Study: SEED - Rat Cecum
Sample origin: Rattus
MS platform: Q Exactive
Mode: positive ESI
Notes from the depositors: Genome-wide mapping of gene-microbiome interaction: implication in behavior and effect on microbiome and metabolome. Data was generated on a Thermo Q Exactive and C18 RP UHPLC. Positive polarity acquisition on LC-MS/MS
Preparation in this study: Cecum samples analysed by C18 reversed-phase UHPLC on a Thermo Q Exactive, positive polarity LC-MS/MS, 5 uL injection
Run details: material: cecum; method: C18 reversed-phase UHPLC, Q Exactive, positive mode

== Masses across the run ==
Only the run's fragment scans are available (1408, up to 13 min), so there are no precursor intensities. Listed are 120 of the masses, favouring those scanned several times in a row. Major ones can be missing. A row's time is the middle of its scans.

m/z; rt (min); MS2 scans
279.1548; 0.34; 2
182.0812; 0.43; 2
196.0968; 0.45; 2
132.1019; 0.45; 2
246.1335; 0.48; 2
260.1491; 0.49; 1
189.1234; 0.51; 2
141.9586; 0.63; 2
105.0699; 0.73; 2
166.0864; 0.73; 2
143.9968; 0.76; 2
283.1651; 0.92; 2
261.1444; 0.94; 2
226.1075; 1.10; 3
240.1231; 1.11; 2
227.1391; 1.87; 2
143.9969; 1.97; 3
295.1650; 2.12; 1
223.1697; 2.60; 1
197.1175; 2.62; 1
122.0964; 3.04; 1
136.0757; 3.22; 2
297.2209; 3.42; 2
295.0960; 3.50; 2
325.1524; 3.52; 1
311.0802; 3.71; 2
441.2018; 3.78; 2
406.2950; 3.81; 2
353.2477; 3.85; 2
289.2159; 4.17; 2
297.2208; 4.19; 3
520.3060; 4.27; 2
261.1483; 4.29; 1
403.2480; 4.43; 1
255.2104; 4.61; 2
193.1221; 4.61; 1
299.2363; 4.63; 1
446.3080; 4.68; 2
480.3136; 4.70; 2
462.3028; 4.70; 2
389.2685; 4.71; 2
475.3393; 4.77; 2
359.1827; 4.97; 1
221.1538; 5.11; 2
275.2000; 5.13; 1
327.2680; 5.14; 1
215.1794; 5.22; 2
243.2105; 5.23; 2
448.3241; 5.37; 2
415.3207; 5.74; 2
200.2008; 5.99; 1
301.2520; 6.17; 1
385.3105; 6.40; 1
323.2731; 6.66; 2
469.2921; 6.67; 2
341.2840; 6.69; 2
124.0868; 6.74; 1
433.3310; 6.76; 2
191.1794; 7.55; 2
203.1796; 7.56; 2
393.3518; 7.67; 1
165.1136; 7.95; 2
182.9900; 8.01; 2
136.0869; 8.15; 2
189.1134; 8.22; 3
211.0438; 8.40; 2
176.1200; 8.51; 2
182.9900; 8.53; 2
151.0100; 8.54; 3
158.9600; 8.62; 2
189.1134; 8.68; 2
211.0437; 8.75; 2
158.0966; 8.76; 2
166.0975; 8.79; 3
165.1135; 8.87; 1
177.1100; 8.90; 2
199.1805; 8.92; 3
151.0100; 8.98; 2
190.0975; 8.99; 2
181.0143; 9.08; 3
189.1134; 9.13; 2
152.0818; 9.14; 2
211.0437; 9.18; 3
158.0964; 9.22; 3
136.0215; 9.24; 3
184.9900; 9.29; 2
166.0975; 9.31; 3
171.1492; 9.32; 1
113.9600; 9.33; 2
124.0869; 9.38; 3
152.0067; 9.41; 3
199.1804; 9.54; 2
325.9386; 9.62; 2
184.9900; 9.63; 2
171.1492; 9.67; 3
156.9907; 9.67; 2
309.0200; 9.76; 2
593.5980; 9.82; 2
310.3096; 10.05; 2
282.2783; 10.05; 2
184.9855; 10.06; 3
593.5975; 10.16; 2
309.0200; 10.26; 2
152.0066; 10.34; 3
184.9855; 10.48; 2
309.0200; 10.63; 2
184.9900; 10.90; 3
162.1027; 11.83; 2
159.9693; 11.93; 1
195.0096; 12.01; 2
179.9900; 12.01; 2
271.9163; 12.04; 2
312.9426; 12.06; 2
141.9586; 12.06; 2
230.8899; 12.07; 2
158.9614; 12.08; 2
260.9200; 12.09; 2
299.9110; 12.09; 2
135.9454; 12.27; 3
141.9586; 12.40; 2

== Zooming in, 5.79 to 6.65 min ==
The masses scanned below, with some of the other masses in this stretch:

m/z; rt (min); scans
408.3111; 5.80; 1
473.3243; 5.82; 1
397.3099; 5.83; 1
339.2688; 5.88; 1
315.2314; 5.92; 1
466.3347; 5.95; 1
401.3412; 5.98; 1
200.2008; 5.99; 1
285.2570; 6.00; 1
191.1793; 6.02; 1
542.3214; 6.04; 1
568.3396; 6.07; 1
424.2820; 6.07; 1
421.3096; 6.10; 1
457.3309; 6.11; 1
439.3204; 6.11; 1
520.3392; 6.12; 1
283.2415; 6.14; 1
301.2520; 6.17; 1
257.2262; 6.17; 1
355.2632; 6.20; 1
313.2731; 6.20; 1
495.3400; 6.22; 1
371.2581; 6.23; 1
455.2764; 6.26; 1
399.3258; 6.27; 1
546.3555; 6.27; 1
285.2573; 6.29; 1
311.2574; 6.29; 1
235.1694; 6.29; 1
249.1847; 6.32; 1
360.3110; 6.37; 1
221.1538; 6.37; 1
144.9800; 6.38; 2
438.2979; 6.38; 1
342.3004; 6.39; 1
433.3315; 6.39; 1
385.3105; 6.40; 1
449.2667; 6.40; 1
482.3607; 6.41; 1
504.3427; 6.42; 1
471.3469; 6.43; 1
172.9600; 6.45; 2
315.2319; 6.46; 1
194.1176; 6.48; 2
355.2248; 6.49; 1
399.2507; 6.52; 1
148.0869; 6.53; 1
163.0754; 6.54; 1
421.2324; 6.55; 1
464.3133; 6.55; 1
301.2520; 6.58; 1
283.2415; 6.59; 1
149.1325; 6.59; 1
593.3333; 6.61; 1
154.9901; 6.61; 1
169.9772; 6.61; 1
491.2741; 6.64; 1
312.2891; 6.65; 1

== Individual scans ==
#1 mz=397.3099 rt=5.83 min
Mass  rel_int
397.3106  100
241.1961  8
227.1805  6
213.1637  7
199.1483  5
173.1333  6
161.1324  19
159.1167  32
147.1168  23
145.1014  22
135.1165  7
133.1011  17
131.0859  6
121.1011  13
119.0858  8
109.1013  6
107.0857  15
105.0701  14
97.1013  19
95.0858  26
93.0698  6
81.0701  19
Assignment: The ion is C27H41O2+. Estimated probability 1.00.
Fragment ions:
m/z 397.3106 C27H41O2+ precursor
m/z 241.1961 C18H25+ (C9H16O2 lost)
m/z 213.1637 C16H21+ (C11H20O2 lost)
m/z 199.1483 C15H19+ (C12H22O2 lost)
m/z 173.1333 C13H17+
m/z 161.1324 C12H17+
m/z 159.1167 C12H15+
m/z 147.1168 C11H15+
m/z 145.1014 C11H13+
m/z 135.1165 C10H15+
m/z 133.1011 C10H13+
m/z 131.0859 C10H11+
m/z 121.1011 C9H13+
m/z 119.0858 C9H11+
m/z 109.1013 C8H13+
m/z 107.0857 C8H11+
m/z 105.0701 C8H9+
m/z 97.1013 C7H13+
m/z 95.0858 C7H11+
m/z 93.0698 C7H9+
m/z 81.0701 C6H9+

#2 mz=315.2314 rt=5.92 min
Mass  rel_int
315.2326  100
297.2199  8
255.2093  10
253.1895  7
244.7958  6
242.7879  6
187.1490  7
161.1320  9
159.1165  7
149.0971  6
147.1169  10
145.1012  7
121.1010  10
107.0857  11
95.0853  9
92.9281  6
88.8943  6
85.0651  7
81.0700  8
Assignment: The ion is C21H31O2+. Estimated probability 1.00.
Fragment ions:
m/z 315.2326 C21H31O2+ precursor
m/z 187.1490 C14H19+ (C7H12O2 lost)
m/z 161.1320 C12H17+ (C9H14O2 lost)
m/z 159.1165 C12H15+ (C9H16O2 lost)
m/z 147.1169 C11H15+ (C10H16O2 lost)
m/z 145.1012 C11H13+ (C10H18O2 lost)
m/z 121.1010 C9H13+ (C12H18O2 lost)
m/z 107.0857 C8H11+
m/z 95.0853 C7H11+
m/z 85.0651 C5H9O+
m/z 81.0700 C6H9+

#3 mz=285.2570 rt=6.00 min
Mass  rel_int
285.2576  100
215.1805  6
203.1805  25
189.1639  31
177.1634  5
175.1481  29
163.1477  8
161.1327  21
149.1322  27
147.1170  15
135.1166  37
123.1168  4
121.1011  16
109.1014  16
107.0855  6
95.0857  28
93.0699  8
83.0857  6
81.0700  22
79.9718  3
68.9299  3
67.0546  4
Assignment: The ion is C21H33+. Estimated probability 1.00. Class: Steroids and steroid derivatives.
Fragment ions:
m/z 285.2576 C21H33+ precursor
m/z 189.1639 C14H21+ (C7H12 lost)
m/z 177.1634 C13H21+ (C8H12 lost)
m/z 175.1481 C13H19+ (C8H14 lost)
m/z 163.1477 C12H19+ (C9H14 lost)
m/z 161.1327 C12H17+ (C9H16 lost)
m/z 149.1322 C11H17+ (C10H16 lost)
m/z 147.1170 C11H15+ (C10H18 lost)
m/z 135.1166 C10H15+ (C11H18 lost)
m/z 123.1168 C9H15+ (C12H18 lost)
m/z 121.1011 C9H13+ (C12H20 lost)
m/z 109.1014 C8H13+ (C13H20 lost)
m/z 107.0855 C8H11+ (C13H22 lost)
m/z 95.0857 C7H11+ (C14H22 lost)
m/z 93.0699 C7H9+ (C14H24 lost)
m/z 83.0857 C6H11+
m/z 81.0700 C6H9+
m/z 67.0546 C5H7+
Chance of each structure:
pregnanediol, CC(O)C1CCC2C3CCC4CC(O)CCC4(C)C3CCC12C as [M+H-2H2O]+: 0.46
5alpha-pregnene-3beta-ol, C=CC1CCC2C3CCC4CC(O)CCC4(C)C3CCC12C as [M+H-H2O]+: 0.04
other: 0.50

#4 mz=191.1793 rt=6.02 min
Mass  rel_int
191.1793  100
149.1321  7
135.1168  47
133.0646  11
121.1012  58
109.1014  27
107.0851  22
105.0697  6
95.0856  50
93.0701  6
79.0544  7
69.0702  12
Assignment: The ion is C14H23+. Estimated probability 1.00.
Fragment ions:
m/z 191.1793 C14H23+ precursor
m/z 149.1321 C11H17+ (C3H6 lost)
m/z 135.1168 C10H15+ (C4H8 lost)
m/z 121.1012 C9H13+ (C5H10 lost)
m/z 109.1014 C8H13+ (C6H10 lost)
m/z 107.0851 C8H11+ (C6H12 lost)
m/z 105.0697 C8H9+ (C6H14 lost)
m/z 95.0856 C7H11+ (C7H12 lost)
m/z 93.0701 C7H9+ (C7H14 lost)
m/z 79.0544 C6H7+ (C8H16 lost)
m/z 69.0702 C5H9+ (C9H14 lost)

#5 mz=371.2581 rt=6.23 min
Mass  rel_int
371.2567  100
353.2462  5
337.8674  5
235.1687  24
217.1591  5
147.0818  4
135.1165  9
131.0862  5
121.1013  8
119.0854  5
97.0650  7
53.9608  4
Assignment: The ion is C24H35O3+. Estimated probability 0.99.
Fragment ions:
m/z 371.2567 C24H35O3+ precursor
m/z 235.1687 C15H23O2+ (C9H12O lost)
m/z 217.1591 C15H21O+ (C9H14O2 lost)
m/z 135.1165 C10H15+
m/z 131.0862 C10H11+
m/z 121.1013 C9H13+
m/z 119.0854 C9H11+
m/z 97.0650 C6H9O+

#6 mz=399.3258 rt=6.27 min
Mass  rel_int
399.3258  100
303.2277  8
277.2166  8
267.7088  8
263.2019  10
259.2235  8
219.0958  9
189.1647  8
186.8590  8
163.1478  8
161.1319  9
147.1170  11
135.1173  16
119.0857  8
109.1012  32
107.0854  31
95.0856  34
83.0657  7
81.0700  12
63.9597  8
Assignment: Likely formula C27H42O2 ([M+H]+, ion C27H43O2+). Estimated probability 0.81. Class: Steroids and steroid derivatives.
Fragment ions:
m/z 399.3258 C27H43O2+ precursor
m/z 277.2166 C18H29O2+ (C9H14 lost)
m/z 189.1647 C14H21+
m/z 163.1478 C12H19+
m/z 161.1319 C12H17+
m/z 147.1170 C11H15+
m/z 135.1173 C10H15+
m/z 119.0857 C9H11+
m/z 109.1012 C8H13+
m/z 107.0854 C8H11+
m/z 95.0856 C7H11+
m/z 81.0700 C6H9+
Chance of each structure:
Calcitriol, C=C1C(=CC=C2CCCC3(C)C2CCC3C(C)CCCC(C)(C)O)CC(O)CC1O as [M+H-H2O]+: 0.14
Secalciferol, C=C1CCC(O)CC1=CC=C1CCCC2(C)C1CCC2C(C)CCC(O)C(C)(C)O as [M+H-H2O]+: 0.06
CCC(=O)OC#CCC(C)C1CCC2C3CCC4CCCCC4(C)C3CCC12C as [M+H]+: 0.06
C=C(C)C(=O)C(=O)CC(C)C1CCC2C3CCC4CCCCC4(C)C3CCC12C as [M+H]+: 0.03
other: 0.71

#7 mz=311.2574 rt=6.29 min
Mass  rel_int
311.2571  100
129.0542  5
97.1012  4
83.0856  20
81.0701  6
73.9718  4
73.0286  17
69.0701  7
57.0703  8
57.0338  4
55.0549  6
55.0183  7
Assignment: A weak lead: MG 16:1, C19H36O4, [M+H-H2O]+. Estimated probability 0.61.
Fragment ions:
m/z 311.2571 C19H35O3+ precursor
m/z 129.0542 C6H9O3+ (C13H26 lost)
m/z 97.1012 C7H13+
m/z 83.0856 C6H11+
m/z 81.0701 C6H9+
m/z 73.0286 C3H5O2+
m/z 69.0701 C5H9+
m/z 57.0703 C4H9+
m/z 57.0338 C3H5O+
m/z 55.0549 C4H7+
m/z 55.0183 C3H3O+

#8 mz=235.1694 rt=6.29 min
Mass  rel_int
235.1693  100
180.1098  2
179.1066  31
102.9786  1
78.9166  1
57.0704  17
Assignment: Tentatively 3,5-Ditert-butyl-4-hydroxybenzaldehyde, CC(C)(C)c1cc(C=O)cc(C(C)(C)C)c1O (C15H22O2, [M+H]+). Estimated probability 0.69.
Fragment ions:
m/z 235.1693 C15H23O2+ precursor
m/z 179.1066 C11H15O2+ (C4H8 lost)
m/z 57.0704 C4H9+ (C11H14O2 lost)
Chance of each structure for C15H22O2 [M+H]+:
3,5-Ditert-butyl-4-hydroxybenzaldehyde, CC(C)(C)c1cc(C=O)cc(C(C)(C)C)c1O: 0.69
3,5-Di-tert-butylsalicylaldehyde, CC(C)(C)c1cc(C=O)c(O)c(C(C)(C)C)c1: 0.19
3,5-Di-tert-butylbenzoic acid, CC(C)(C)c1cc(C(=O)O)cc(C(C)(C)C)c1: 0.03
other: 0.09

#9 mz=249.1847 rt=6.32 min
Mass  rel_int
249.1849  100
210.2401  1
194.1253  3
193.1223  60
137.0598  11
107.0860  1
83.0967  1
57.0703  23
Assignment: Likely 3',5'-Bis(tert-butyl)-4'-hydroxyacetophenone, CC(=O)c1cc(C(C)(C)C)c(O)c(C(C)(C)C)c1 (C16H24O2, [M+H]+). Estimated probability 0.76.
Fragment ions:
m/z 249.1849 C16H25O2+ precursor
m/z 193.1223 C12H17O2+ from *c1cc(C(C)=O)cc(C(C)(C)C)c1O
m/z 137.0598 C8H9O2+ (C8H16 lost)
m/z 57.0703 C4H9+ from *C(C)(C)C
Chance of each structure for C16H24O2 [M+H]+:
3',5'-Bis(tert-butyl)-4'-hydroxyacetophenone, CC(=O)c1cc(C(C)(C)C)c(O)c(C(C)(C)C)c1: 0.76
1-(3,5-ditert-butyl-2-hydroxyphenyl)ethanone, CC(=O)c1cc(C(C)(C)C)cc(C(C)(C)C)c1O: 0.03
7-tert-butyl-2,2,8-trimethyl-3,4-dihydrochromen-6-ol, Cc1c2c(cc(O)c1C(C)(C)C)CCC(C)(C)O2: 0.03
other: 0.18

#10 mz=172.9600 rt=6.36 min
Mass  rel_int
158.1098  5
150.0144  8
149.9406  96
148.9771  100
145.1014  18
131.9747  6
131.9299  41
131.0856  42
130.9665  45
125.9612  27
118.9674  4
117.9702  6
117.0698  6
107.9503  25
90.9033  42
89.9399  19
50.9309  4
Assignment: Likely inorganic or metal-containing ion. Estimated probability 0.80.

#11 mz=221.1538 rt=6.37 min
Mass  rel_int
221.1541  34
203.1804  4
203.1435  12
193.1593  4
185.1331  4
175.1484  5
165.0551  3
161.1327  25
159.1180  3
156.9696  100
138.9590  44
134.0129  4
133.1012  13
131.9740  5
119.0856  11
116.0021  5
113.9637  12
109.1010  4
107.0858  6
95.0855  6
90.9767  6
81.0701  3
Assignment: Best ion formula, uncertain: C14H21O2+. Some main peaks are unassigned, so the spectrum may be mixed.

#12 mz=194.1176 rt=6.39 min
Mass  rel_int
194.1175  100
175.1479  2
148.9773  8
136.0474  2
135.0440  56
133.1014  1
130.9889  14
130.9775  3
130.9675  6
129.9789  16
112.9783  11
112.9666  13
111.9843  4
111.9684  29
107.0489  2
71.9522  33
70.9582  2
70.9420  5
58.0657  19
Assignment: Likely formula C11H16NO2 ([M]+, ion C11H16NO2+).

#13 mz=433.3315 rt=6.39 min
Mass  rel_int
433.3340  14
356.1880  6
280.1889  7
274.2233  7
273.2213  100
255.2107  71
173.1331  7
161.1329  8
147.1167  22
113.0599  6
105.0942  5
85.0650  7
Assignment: Tentatively Barbourgenin, CC1C2C(CC3C4CCC5CC(O)CCC5(C)C4CCC32C)OC12CCC(CO)CO2 or a related isomer (C27H44O4, [M+H]+). Estimated probability 0.51.
Fragment ions:
m/z 433.3340 C27H45O4+ precursor
m/z 273.2213 C19H29O+ (C8H16O3 lost)
m/z 255.2107 C19H27+ (C8H18O4 lost)
m/z 173.1331 C13H17+
m/z 161.1329 C12H17+
m/z 147.1167 C11H15+
m/z 113.0599 C6H9O2+
m/z 85.0650 C5H9O+
Chance of each structure for C27H44O4 [M+H]+:
Barbourgenin, CC1C2C(CC3C4CCC5CC(O)CCC5(C)C4CCC32C)OC12CCC(CO)CO2: 0.05
CC1C2C(CC3C4CCC5CC(O)CCC5(C)C4CCC32C)OC12CCC(C)(O)CO2: 0.05
CC1COC2(OC3CC4C5CCC6CC(O)CCC6(C)C5CCC4(C)C3C2C)C(O)C1: 0.04
CC1COC(C2(O)OC3CC4C5CCC6CC(O)CCC6(C)C5CCC4(C)C3C2C)C1: 0.03
other: 0.83

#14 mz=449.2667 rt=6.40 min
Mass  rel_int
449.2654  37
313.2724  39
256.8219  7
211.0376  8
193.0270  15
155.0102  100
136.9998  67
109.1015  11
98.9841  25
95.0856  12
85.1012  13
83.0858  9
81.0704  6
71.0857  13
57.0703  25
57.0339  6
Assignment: Best ion formula, uncertain: C22H42O7P+. This ion alone may not settle the call. Estimated probability 0.55.
Fragment ions:
m/z 449.2654 C22H42O7P+ precursor
m/z 193.0270 C6H10O5P+
m/z 155.0102 C3H8O5P+
m/z 136.9998 C3H6O4P+
m/z 109.1015 C8H13+
m/z 98.9841 H4O4P+
m/z 95.0856 C7H11+
m/z 85.1012 C6H13+
m/z 83.0858 C6H11+
m/z 81.0704 C6H9+
m/z 71.0857 C5H11+
m/z 57.0703 C4H9+
m/z 57.0339 C3H5O+

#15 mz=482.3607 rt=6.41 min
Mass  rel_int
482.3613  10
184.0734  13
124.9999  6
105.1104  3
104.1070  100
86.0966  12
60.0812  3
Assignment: Lipid LPC O-16:0 (C24H52NO6P, [M+H]+), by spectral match. Branching and the place of the chain on the backbone are not determined.
Fragment ions:
m/z 482.3613 C24H53NO6P+ precursor
m/z 184.0734 C5H15NO4P+
m/z 124.9999 C2H6O4P+
m/z 104.1070 C5H14NO+
m/z 86.0966 C5H12N+
m/z 60.0812 C3H10N+

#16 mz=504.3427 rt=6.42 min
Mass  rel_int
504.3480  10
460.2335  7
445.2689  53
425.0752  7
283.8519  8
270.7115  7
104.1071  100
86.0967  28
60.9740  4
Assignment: Elutes with scan 15, and the two masses fit one molecule, C24H52NO6P, as [M+H]+ there and [M+Na]+ here. A weak lead: LPC O-16:0, C24H52NO6P, [M+Na]+. Estimated probability 0.63.
Fragment ions:
m/z 504.3480 C24H52NNaO6P+ precursor
m/z 445.2689 C21H43NaO6P+ (C3H9N lost)
m/z 104.1071 C5H14NO+
m/z 86.0967 C5H12N+

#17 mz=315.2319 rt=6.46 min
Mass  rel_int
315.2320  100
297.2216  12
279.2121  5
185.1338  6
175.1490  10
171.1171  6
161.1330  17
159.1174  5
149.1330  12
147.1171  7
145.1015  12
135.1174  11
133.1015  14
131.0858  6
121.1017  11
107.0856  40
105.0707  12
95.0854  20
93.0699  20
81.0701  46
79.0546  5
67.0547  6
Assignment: The ion is C21H31O2+. Estimated probability 1.00. Class: Steroids and steroid derivatives.
Fragment ions:
m/z 315.2320 C21H31O2+ precursor
m/z 297.2216 C21H29O+ (H2O lost)
m/z 175.1490 C13H19+ (C8H12O2 lost)
m/z 171.1171 C13H15+ (C8H16O2 lost)
m/z 161.1330 C12H17+ (C9H14O2 lost)
m/z 159.1174 C12H15+ (C9H16O2 lost)
m/z 149.1330 C11H17+ (C10H14O2 lost)
m/z 147.1171 C11H15+ (C10H16O2 lost)
m/z 145.1015 C11H13+ (C10H18O2 lost)
m/z 135.1174 C10H15+ (C11H16O2 lost)
m/z 133.1015 C10H13+ (C11H18O2 lost)
m/z 131.0858 C10H11+ (C11H20O2 lost)
m/z 121.1017 C9H13+ (C12H18O2 lost)
m/z 107.0856 C8H11+
m/z 105.0707 C8H9+
m/z 95.0854 C7H11+
m/z 93.0699 C7H9+
m/z 81.0701 C6H9+
m/z 79.0546 C6H7+
m/z 67.0547 C5H7+

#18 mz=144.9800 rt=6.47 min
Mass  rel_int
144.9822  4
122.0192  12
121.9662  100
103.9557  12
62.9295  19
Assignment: Likely inorganic or metal-containing ion. Estimated probability 0.80.

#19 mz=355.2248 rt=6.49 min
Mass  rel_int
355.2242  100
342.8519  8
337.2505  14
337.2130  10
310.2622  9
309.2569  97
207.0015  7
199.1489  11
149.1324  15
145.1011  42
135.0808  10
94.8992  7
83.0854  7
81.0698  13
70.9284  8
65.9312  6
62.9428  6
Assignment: The ion is C21H32NaO3+. This scan alone may not settle the call.

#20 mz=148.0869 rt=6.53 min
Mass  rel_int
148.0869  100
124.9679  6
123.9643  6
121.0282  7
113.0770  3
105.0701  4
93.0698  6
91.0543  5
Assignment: Best ion formula, uncertain: C8H10N3+.

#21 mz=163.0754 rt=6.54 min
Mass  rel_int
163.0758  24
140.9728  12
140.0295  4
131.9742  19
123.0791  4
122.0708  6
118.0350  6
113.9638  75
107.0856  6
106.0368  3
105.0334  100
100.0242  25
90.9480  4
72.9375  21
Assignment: The ion is C10H11O2+.

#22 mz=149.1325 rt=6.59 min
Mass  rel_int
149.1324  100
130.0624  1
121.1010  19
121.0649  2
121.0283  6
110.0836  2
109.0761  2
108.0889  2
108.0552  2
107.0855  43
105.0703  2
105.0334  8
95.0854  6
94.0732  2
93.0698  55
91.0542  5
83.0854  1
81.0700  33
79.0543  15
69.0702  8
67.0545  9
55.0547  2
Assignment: The ion is C11H17+. Estimated probability 1.00.
Fragment ions:
m/z 149.1324 C11H17+ precursor
m/z 121.1010 C9H13+ (C2H4 lost)
m/z 107.0855 C8H11+ (C3H6 lost)
m/z 95.0854 C7H11+ (C4H6 lost)
m/z 93.0698 C7H9+ (C4H8 lost)
m/z 91.0542 C7H7+ (C4H10 lost)
m/z 81.0700 C6H9+ (C5H8 lost)
m/z 79.0543 C6H7+ (C5H10 lost)
m/z 69.0702 C5H9+ (C6H8 lost)
m/z 67.0545 C5H7+ (C6H10 lost)

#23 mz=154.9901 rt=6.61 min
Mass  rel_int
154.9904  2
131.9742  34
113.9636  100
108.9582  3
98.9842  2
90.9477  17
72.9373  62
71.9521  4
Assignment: Likely inorganic or metal-containing ion. Estimated probability 0.80.

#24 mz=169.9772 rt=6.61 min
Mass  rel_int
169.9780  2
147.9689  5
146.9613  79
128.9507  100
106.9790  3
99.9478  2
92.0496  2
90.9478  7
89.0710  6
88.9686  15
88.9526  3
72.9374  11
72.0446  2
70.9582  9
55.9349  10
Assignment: Likely inorganic or metal-containing ion. Estimated probability 0.80.

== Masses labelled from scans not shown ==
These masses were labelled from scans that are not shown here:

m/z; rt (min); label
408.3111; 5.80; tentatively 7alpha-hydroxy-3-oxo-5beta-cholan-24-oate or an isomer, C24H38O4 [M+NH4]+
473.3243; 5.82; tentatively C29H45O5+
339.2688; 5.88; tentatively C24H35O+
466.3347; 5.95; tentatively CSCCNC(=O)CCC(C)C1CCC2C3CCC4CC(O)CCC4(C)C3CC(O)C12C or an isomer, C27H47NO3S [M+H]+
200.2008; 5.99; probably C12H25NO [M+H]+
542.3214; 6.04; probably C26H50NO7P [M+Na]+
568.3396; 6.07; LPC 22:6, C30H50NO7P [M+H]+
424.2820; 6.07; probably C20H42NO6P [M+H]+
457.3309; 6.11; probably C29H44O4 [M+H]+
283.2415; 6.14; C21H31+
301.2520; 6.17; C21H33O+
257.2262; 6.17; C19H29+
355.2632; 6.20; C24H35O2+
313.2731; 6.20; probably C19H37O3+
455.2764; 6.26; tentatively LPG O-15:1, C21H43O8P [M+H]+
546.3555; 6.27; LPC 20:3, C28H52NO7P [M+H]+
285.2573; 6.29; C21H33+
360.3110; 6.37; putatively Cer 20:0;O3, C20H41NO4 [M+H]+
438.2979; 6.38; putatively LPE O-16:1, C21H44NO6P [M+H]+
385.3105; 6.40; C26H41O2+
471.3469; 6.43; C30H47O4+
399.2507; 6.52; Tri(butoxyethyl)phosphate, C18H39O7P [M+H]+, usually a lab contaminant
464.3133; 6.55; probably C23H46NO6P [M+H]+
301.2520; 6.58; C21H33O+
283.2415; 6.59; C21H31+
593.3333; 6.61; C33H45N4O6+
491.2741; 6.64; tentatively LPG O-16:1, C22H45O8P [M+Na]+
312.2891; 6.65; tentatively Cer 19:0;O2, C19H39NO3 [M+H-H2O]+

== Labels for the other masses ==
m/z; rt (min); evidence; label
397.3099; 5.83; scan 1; C27H41O2+
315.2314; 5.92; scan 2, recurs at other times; C21H31O2+ (perhaps background, or a peak's tail)
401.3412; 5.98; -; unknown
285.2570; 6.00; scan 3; C21H33+
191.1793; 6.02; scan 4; C14H23+
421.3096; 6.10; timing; probably [M+H-2H2O]+ of the molecule that gives 457.3309 (C29H44O4)
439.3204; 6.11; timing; probably [M+H-H2O]+ of the molecule that gives 457.3309 (C29H44O4)
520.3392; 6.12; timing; probably [M+H]+ of the molecule that gives 542.3214 (C26H50NO7P)
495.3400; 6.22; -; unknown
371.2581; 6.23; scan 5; C24H35O3+
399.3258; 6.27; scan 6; probably C27H42O2 [M+H]+
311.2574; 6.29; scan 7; tentatively MG 16:1, C19H36O4 [M+H-H2O]+
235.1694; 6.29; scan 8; tentatively 3,5-Ditert-butyl-4-hydroxybenzaldehyde, C15H22O2 [M+H]+, usually a lab contaminant
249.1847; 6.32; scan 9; likely 3',5'-Bis(tert-butyl)-4'-hydroxyacetophenone, C16H24O2 [M+H]+, usually a lab contaminant
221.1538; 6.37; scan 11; tentatively C14H21O2+ (the spectrum may be mixed)
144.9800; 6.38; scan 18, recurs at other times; probably an inorganic or metal-containing ion (perhaps background, or a peak's tail)
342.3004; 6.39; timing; probably [M+H-H2O]+ of the molecule that gives 360.3110 (putatively Cer 20:0;O3)
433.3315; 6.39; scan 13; tentatively Barbourgenin or an isomer, C27H44O4 [M+H]+
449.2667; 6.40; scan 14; tentatively C22H42O7P+
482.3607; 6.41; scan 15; putatively LPC O-16:0, C24H52NO6P [M+H]+
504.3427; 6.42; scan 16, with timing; probably [M+Na]+ of the molecule that gives 482.3607 (putatively LPC O-16:0)
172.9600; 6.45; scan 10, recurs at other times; probably an inorganic or metal-containing ion (perhaps background, or a peak's tail)
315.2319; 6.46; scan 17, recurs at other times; C21H31O2+ (perhaps background, or a peak's tail)
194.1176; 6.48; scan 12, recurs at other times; probably C11H16NO2 [M]+ (perhaps background, or a peak's tail)
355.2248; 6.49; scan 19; probably C21H32NaO3+
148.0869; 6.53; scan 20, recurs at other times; tentatively C8H10N3+ (perhaps background, or a peak's tail)
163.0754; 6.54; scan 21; probably C10H11O2+
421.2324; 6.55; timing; probably [M+Na]+ of the molecule that gives 399.2507 (Tri(butoxyethyl)phosphate), usually a lab contaminant
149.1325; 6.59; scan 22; C11H17+
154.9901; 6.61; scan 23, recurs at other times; probably an inorganic or metal-containing ion (perhaps background, or a peak's tail)
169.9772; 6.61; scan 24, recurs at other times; probably an inorganic or metal-containing ion (perhaps background, or a peak's tail)

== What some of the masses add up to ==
- At 6.04 min, 2 masses probably come from one molecule, C26H50NO7P: 542.3214 [M+Na]+ and 520.3392 [M+H]+.
- At 6.11 min, 3 masses probably come from one molecule, C29H44O4: 457.3309 [M+H]+, 439.3204 [M+H-H2O]+ and 421.3096 [M+H-2H2O]+.
- At 6.37 min, 2 masses probably come from one molecule, putatively Cer 20:0;O3 (C20H41NO4): 360.3110 [M+H]+ and 342.3004 [M+H-H2O]+.
- At 6.41 min, 2 masses probably come from one molecule, putatively LPC O-16:0 (C24H52NO6P): 482.3607 [M+H]+ and 504.3427 [M+Na]+.
- At 6.52 min, 2 masses probably come from one molecule, Tri(butoxyethyl)phosphate (C18H39O7P), usually a lab contaminant: 399.2507 [M+H]+ and 421.2324 [M+Na]+.